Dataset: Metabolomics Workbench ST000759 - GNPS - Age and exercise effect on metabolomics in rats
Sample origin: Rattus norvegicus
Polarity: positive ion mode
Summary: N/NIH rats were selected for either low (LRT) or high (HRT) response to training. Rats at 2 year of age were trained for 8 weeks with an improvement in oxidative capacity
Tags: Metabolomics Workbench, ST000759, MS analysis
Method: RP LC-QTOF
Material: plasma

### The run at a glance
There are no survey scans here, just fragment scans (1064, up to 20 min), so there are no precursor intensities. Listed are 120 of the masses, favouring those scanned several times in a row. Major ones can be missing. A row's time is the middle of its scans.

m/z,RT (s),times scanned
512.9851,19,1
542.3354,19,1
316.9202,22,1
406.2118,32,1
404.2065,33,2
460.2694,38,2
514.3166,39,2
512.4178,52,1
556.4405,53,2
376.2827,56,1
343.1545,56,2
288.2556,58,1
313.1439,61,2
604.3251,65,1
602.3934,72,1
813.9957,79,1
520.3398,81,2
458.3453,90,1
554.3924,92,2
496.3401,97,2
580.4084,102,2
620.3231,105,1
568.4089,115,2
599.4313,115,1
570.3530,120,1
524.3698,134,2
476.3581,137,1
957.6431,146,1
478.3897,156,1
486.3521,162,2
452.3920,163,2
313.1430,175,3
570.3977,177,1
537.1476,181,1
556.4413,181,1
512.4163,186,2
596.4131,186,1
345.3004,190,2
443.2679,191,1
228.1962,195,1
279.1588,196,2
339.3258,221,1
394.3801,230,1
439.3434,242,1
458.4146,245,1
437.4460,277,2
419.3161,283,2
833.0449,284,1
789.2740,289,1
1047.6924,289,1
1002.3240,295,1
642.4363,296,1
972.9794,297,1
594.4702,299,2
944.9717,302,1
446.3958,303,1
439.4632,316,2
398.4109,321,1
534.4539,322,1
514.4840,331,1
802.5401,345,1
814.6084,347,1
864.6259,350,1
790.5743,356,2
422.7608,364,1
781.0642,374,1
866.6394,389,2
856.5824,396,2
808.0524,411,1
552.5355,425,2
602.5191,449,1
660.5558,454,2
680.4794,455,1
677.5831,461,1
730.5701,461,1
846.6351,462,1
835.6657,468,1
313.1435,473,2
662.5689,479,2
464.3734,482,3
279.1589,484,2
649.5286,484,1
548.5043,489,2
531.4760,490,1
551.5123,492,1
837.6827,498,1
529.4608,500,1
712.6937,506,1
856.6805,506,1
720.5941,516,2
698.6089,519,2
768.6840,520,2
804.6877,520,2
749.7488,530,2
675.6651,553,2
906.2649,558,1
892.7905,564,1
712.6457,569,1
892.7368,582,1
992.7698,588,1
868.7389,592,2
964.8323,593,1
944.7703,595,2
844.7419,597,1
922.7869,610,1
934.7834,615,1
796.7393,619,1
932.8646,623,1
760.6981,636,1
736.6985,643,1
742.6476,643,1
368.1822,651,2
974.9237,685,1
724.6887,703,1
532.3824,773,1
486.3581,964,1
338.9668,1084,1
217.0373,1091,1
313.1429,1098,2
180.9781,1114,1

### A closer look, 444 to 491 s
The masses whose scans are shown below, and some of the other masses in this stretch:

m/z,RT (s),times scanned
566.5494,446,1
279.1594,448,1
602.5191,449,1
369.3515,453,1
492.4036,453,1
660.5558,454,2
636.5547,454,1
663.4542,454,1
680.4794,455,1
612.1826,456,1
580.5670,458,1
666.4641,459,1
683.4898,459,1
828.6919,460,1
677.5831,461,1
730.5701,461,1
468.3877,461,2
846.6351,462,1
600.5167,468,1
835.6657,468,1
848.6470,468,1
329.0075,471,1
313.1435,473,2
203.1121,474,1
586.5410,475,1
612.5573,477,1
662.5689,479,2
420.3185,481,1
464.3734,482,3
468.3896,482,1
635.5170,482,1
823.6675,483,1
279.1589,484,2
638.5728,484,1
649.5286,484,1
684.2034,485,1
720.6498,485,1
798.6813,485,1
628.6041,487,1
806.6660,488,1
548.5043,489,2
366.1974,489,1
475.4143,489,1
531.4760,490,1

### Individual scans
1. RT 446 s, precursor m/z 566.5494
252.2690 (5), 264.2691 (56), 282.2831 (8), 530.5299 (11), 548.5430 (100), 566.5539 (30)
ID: Cer 18:1;O2/18:0, C36H71NO3, [M+H]+ (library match).
Annotated peaks: 566.5539 C36H72NO3+ precursor; 548.5430 C36H70NO2+; 530.5299 C36H68NO+; 264.2691 C18H34N+; 252.2690 C17H34N+

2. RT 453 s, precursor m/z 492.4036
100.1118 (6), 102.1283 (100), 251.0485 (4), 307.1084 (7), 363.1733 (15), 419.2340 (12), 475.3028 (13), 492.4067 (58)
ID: Fragments with one fitting formula: 102.1283 C6H16N+, 100.1118 C6H14N+. Ranked ion formulas (unconfirmed): C30H54NO4+, score 0.38.

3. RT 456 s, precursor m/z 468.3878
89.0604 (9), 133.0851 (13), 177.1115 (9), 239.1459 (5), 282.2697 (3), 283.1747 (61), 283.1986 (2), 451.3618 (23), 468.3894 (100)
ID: [M+NH4]+ of C24H50O7; a weak lead is Hexaethylene glycol monododecyl ether, CCCCCCCCCCCCOCCOCCOCCOCCOCCOCCO or something close to it. (p = 0.51). Class: Organooxygen compounds.
Possible structures for C24H50O7 [M+NH4]+ (probability): Hexaethylene glycol monododecyl ether, CCCCCCCCCCCCOCCOCCOCCOCCOCCOCCO, p=0.27; CCCCCCCCCCC(C)OCCOCCOCCOCCOCCOCCO (in silico), p=0.04; CCCCCCCC(CCCC)OCCOCCOCCOCCOCCOCCO, p=0.03; not listed, p=0.66
Annotated peaks: 468.3894 C24H54NO7+ precursor; 451.3618 C24H51O7+; 283.1747 C12H27O7+

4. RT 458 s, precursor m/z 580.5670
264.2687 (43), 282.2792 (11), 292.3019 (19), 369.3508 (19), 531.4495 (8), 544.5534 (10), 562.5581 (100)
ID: Lipid: Cer 37:1;O2 (C37H73NO3, [M+H]+).
Annotated peaks: 562.5581 C37H72NO2+; 292.3019 C20H38N+; 282.2792 C18H36NO+; 264.2687 C18H34N+

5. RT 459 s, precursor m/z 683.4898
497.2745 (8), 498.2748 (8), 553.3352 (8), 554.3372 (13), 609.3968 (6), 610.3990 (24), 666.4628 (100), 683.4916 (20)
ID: Mass differences fit NH3 to 666.4628. Ranked ion formulas (unconfirmed): C43H63N4O3+, score 0.16.

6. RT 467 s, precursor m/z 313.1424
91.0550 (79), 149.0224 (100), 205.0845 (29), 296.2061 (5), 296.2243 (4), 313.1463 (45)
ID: [M+H]+ of C19H20O4; probably Benzyl butyl phthalate, CCCCOC(=O)c1ccccc1C(=O)OCc1ccccc1 or a near isomer. (p = 0.81). Class: Benzene and substituted derivatives.
Possible structures for C19H20O4 [M+H]+ (probability): Benzyl butyl phthalate, CCCCOC(=O)c1ccccc1C(=O)OCc1ccccc1, p=0.45; not listed, p=0.55
Annotated peaks: 313.1463 C19H21O4+ precursor; 149.0224 C8H5O3+; 91.0550 C7H7+

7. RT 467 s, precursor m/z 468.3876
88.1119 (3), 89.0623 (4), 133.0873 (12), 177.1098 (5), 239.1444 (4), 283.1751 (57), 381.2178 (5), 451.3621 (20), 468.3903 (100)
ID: [M+NH4]+ of C24H50O7; a weak lead is Hexaethylene glycol monododecyl ether, CCCCCCCCCCCCOCCOCCOCCOCCOCCOCCO or something close to it. (p = 0.51). Class: Organooxygen compounds.
Possible structures for C24H50O7 [M+NH4]+ (probability): Hexaethylene glycol monododecyl ether, CCCCCCCCCCCCOCCOCCOCCOCCOCCOCCO, p=0.27; CCCCCCCCCCC(C)OCCOCCOCCOCCOCCOCCO (in silico), p=0.04; CCCCCCCC(CCCC)OCCOCCOCCOCCOCCOCCO, p=0.03; not listed, p=0.66
Annotated peaks: 468.3903 C24H54NO7+ precursor; 451.3621 C24H51O7+; 283.1751 C12H27O7+

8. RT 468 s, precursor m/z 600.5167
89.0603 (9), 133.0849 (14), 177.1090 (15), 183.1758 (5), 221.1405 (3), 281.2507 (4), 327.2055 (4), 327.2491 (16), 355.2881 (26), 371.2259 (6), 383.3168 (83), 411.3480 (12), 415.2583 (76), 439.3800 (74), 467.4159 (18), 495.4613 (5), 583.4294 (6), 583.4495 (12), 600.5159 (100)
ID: The ion is C35H70NO6+. (p = 1.00). Class: Glycerolipids.
Annotated peaks: 600.5159 C35H70NO6+ precursor; 467.4159 C32H53NO+•; 439.3800 C27H51O4+; 411.3480 C25H47O4+; 383.3168 C23H43O4+; 183.1758 C12H23O+

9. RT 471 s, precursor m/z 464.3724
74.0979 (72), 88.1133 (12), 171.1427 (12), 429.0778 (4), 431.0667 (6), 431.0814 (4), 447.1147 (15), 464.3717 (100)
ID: Ion formula probably C28H50NO4+. This scan alone may not settle the call.

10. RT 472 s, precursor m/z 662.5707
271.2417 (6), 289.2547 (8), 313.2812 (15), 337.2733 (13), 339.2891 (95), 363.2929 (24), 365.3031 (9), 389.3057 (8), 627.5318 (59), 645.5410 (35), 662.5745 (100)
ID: The ion is C41H76NO5+. (p = 0.99). Class: Glycerolipids.
Annotated peaks: 662.5745 C41H76NO5+ precursor; 627.5318 C41H71O4+; 389.3057 C25H41O3+; 365.3031 C23H41O3+; 363.2929 C26H37N+•; 339.2891 C21H39O3+; 337.2733 C21H37O3+; 289.2547 C20H33O+; 271.2417 C20H31+

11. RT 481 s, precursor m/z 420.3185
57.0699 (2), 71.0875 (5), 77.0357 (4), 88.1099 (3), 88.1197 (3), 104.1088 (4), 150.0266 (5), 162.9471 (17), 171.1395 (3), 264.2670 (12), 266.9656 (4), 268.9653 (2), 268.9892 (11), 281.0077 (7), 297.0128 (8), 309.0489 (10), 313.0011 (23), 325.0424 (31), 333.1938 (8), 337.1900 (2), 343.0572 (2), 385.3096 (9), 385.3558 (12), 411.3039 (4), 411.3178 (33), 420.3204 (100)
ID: Fragments with one fitting formula: 171.1395 C10H19O2+, 57.0699 C4H9+.

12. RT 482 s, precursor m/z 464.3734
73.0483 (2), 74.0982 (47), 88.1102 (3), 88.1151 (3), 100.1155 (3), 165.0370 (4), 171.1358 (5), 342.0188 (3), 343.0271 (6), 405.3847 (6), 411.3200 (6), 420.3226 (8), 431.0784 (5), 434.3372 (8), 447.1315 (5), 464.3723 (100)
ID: Ion formula probably C28H50NO4+. This scan alone may not settle the call.

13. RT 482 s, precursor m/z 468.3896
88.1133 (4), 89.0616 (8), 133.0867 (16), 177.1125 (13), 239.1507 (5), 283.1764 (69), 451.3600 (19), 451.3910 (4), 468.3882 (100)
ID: [M+NH4]+ of C24H50O7; a weak lead is Hexaethylene glycol monododecyl ether, CCCCCCCCCCCCOCCOCCOCCOCCOCCOCCO or something close to it. (p = 0.51). Class: Organooxygen compounds.
Possible structures for C24H50O7 [M+NH4]+ (probability): Hexaethylene glycol monododecyl ether, CCCCCCCCCCCCOCCOCCOCCOCCOCCOCCO, p=0.27; CCCCCCCCCCC(C)OCCOCCOCCOCCOCCOCCO (in silico), p=0.04; CCCCCCCC(CCCC)OCCOCCOCCOCCOCCOCCO, p=0.03; not listed, p=0.66
Annotated peaks: 468.3882 C24H54NO7+ precursor; 283.1764 C12H27O7+; 239.1507 C10H23O6+

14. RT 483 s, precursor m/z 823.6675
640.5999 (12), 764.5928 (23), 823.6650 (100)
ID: Lipid SM 41:1;O2 (C46H93N2O6P, [M+Na]+); chains and positions are not fixed. (p = 0.95).
Annotated peaks: 823.6650 C46H93N2NaO6P+ precursor; 764.5928 C43H84NNaO6P+

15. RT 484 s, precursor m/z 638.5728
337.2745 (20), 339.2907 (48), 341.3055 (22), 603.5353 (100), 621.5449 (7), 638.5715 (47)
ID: DG 36:2, C39H72O5, [M+NH4]+; diacylglycerol by its class-specific fragments.
Annotated peaks: 638.5715 C39H76NO5+ precursor; 621.5449 C39H73O5+; 603.5353 C39H71O4+; 341.3055 C21H41O3+; 339.2907 C21H39O3+; 337.2745 C21H37O3+

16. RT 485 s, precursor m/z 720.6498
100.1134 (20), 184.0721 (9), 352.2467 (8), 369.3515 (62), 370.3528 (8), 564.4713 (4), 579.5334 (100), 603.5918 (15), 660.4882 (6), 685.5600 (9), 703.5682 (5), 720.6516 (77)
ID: Ion formula probably C45H86NO5+. This scan alone may not settle the call. (p = 0.77).
Possible structures for C45H85NO5 [M+H]+ (probability): CCCCCCCCC=CCCCCCCCC(=O)OCC(COCCN(CC)CC)OC(=O)CCCCCCCC=CCCCCCCCC, p=0.18; not listed, p=0.82
Annotated peaks: 720.6516 C45H86NO5+ precursor; 579.5334 C37H71O4+; 369.3515 C27H45+; 352.2467 C20H34NO4+; 100.1134 C6H14N+

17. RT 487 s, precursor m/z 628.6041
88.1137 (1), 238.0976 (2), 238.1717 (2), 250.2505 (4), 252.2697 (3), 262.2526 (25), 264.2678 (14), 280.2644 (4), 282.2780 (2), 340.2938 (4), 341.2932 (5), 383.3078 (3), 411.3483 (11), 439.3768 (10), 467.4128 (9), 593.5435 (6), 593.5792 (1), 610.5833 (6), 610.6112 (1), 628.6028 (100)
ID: The ion is C42H78NO2+. This scan alone may not settle the call.

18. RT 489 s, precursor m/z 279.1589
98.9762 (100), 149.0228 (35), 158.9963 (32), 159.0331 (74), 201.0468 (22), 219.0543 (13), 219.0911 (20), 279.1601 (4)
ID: Probably not a sample metabolite as such: calcium adduct ion, CaC10H27N2O4+. (p = 0.73)

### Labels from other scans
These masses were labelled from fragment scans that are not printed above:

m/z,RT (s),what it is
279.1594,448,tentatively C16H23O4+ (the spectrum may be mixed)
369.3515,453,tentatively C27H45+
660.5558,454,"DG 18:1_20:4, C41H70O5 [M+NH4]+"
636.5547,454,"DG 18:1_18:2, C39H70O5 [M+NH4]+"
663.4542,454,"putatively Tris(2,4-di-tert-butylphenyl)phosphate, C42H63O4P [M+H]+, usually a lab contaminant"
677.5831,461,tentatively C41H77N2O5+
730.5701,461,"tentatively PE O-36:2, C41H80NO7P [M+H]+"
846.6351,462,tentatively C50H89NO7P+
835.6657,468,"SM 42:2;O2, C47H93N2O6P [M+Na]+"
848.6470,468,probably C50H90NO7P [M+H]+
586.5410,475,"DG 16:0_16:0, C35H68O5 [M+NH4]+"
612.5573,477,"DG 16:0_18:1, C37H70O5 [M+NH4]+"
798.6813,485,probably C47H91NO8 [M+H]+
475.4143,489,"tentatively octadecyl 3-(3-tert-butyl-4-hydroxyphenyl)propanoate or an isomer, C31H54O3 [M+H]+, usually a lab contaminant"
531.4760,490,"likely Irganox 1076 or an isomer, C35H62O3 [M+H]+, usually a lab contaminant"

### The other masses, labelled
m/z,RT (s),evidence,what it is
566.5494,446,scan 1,"putatively Cer 18:1;O2/18:0, C36H71NO3 [M+H]+"
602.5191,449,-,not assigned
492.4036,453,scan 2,not assigned
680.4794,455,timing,"probably [M+NH4]+ of the molecule that gives 663.4542 (putatively Tris(2,4-di-tert-butylphenyl)phosphate), usually a lab contaminant"
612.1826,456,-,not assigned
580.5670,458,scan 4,"Cer 37:1;O2, C37H73NO3 [M+H]+"
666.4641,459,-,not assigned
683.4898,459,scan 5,not assigned
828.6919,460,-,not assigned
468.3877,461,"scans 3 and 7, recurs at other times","tentatively Hexaethylene glycol monododecyl ether or an isomer, C24H50O7 [M+NH4]+, usually a lab contaminant (perhaps background, or a peak's tail)"
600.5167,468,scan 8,C35H70NO6+
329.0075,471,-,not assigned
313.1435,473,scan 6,"likely Benzyl butyl phthalate or an isomer, C19H20O4 [M+H]+, usually a lab contaminant"
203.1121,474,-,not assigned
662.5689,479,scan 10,C41H76NO5+
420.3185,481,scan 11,not assigned
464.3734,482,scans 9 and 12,tentatively C28H50NO4+
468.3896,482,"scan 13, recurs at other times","tentatively Hexaethylene glycol monododecyl ether or an isomer, C24H50O7 [M+NH4]+, usually a lab contaminant (perhaps background, or a peak's tail)"
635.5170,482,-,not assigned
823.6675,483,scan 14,"SM 41:1;O2, C46H93N2O6P [M+Na]+"
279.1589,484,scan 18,probably a calcium adduct ion
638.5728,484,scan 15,"DG 36:2, C39H72O5 [M+NH4]+"
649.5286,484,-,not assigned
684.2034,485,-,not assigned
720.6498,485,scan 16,tentatively C45H86NO5+
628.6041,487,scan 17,probably C42H78NO2+
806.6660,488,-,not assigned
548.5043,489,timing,"probably [M+NH4]+ of the molecule that gives 531.4760 (likely Irganox 1076 or an isomer), usually a lab contaminant"
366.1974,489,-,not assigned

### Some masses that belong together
- At 454 s, 2 masses probably come from one molecule, putatively Tris(2,4-di-tert-butylphenyl)phosphate (C42H63O4P), usually a lab contaminant: 663.4542 [M+H]+ and 680.4794 [M+NH4]+.
- At 490 s, 2 masses probably come from one molecule, likely Irganox 1076 or an isomer (C35H62O3), usually a lab contaminant: 531.4760 [M+H]+ and 548.5043 [M+NH4]+.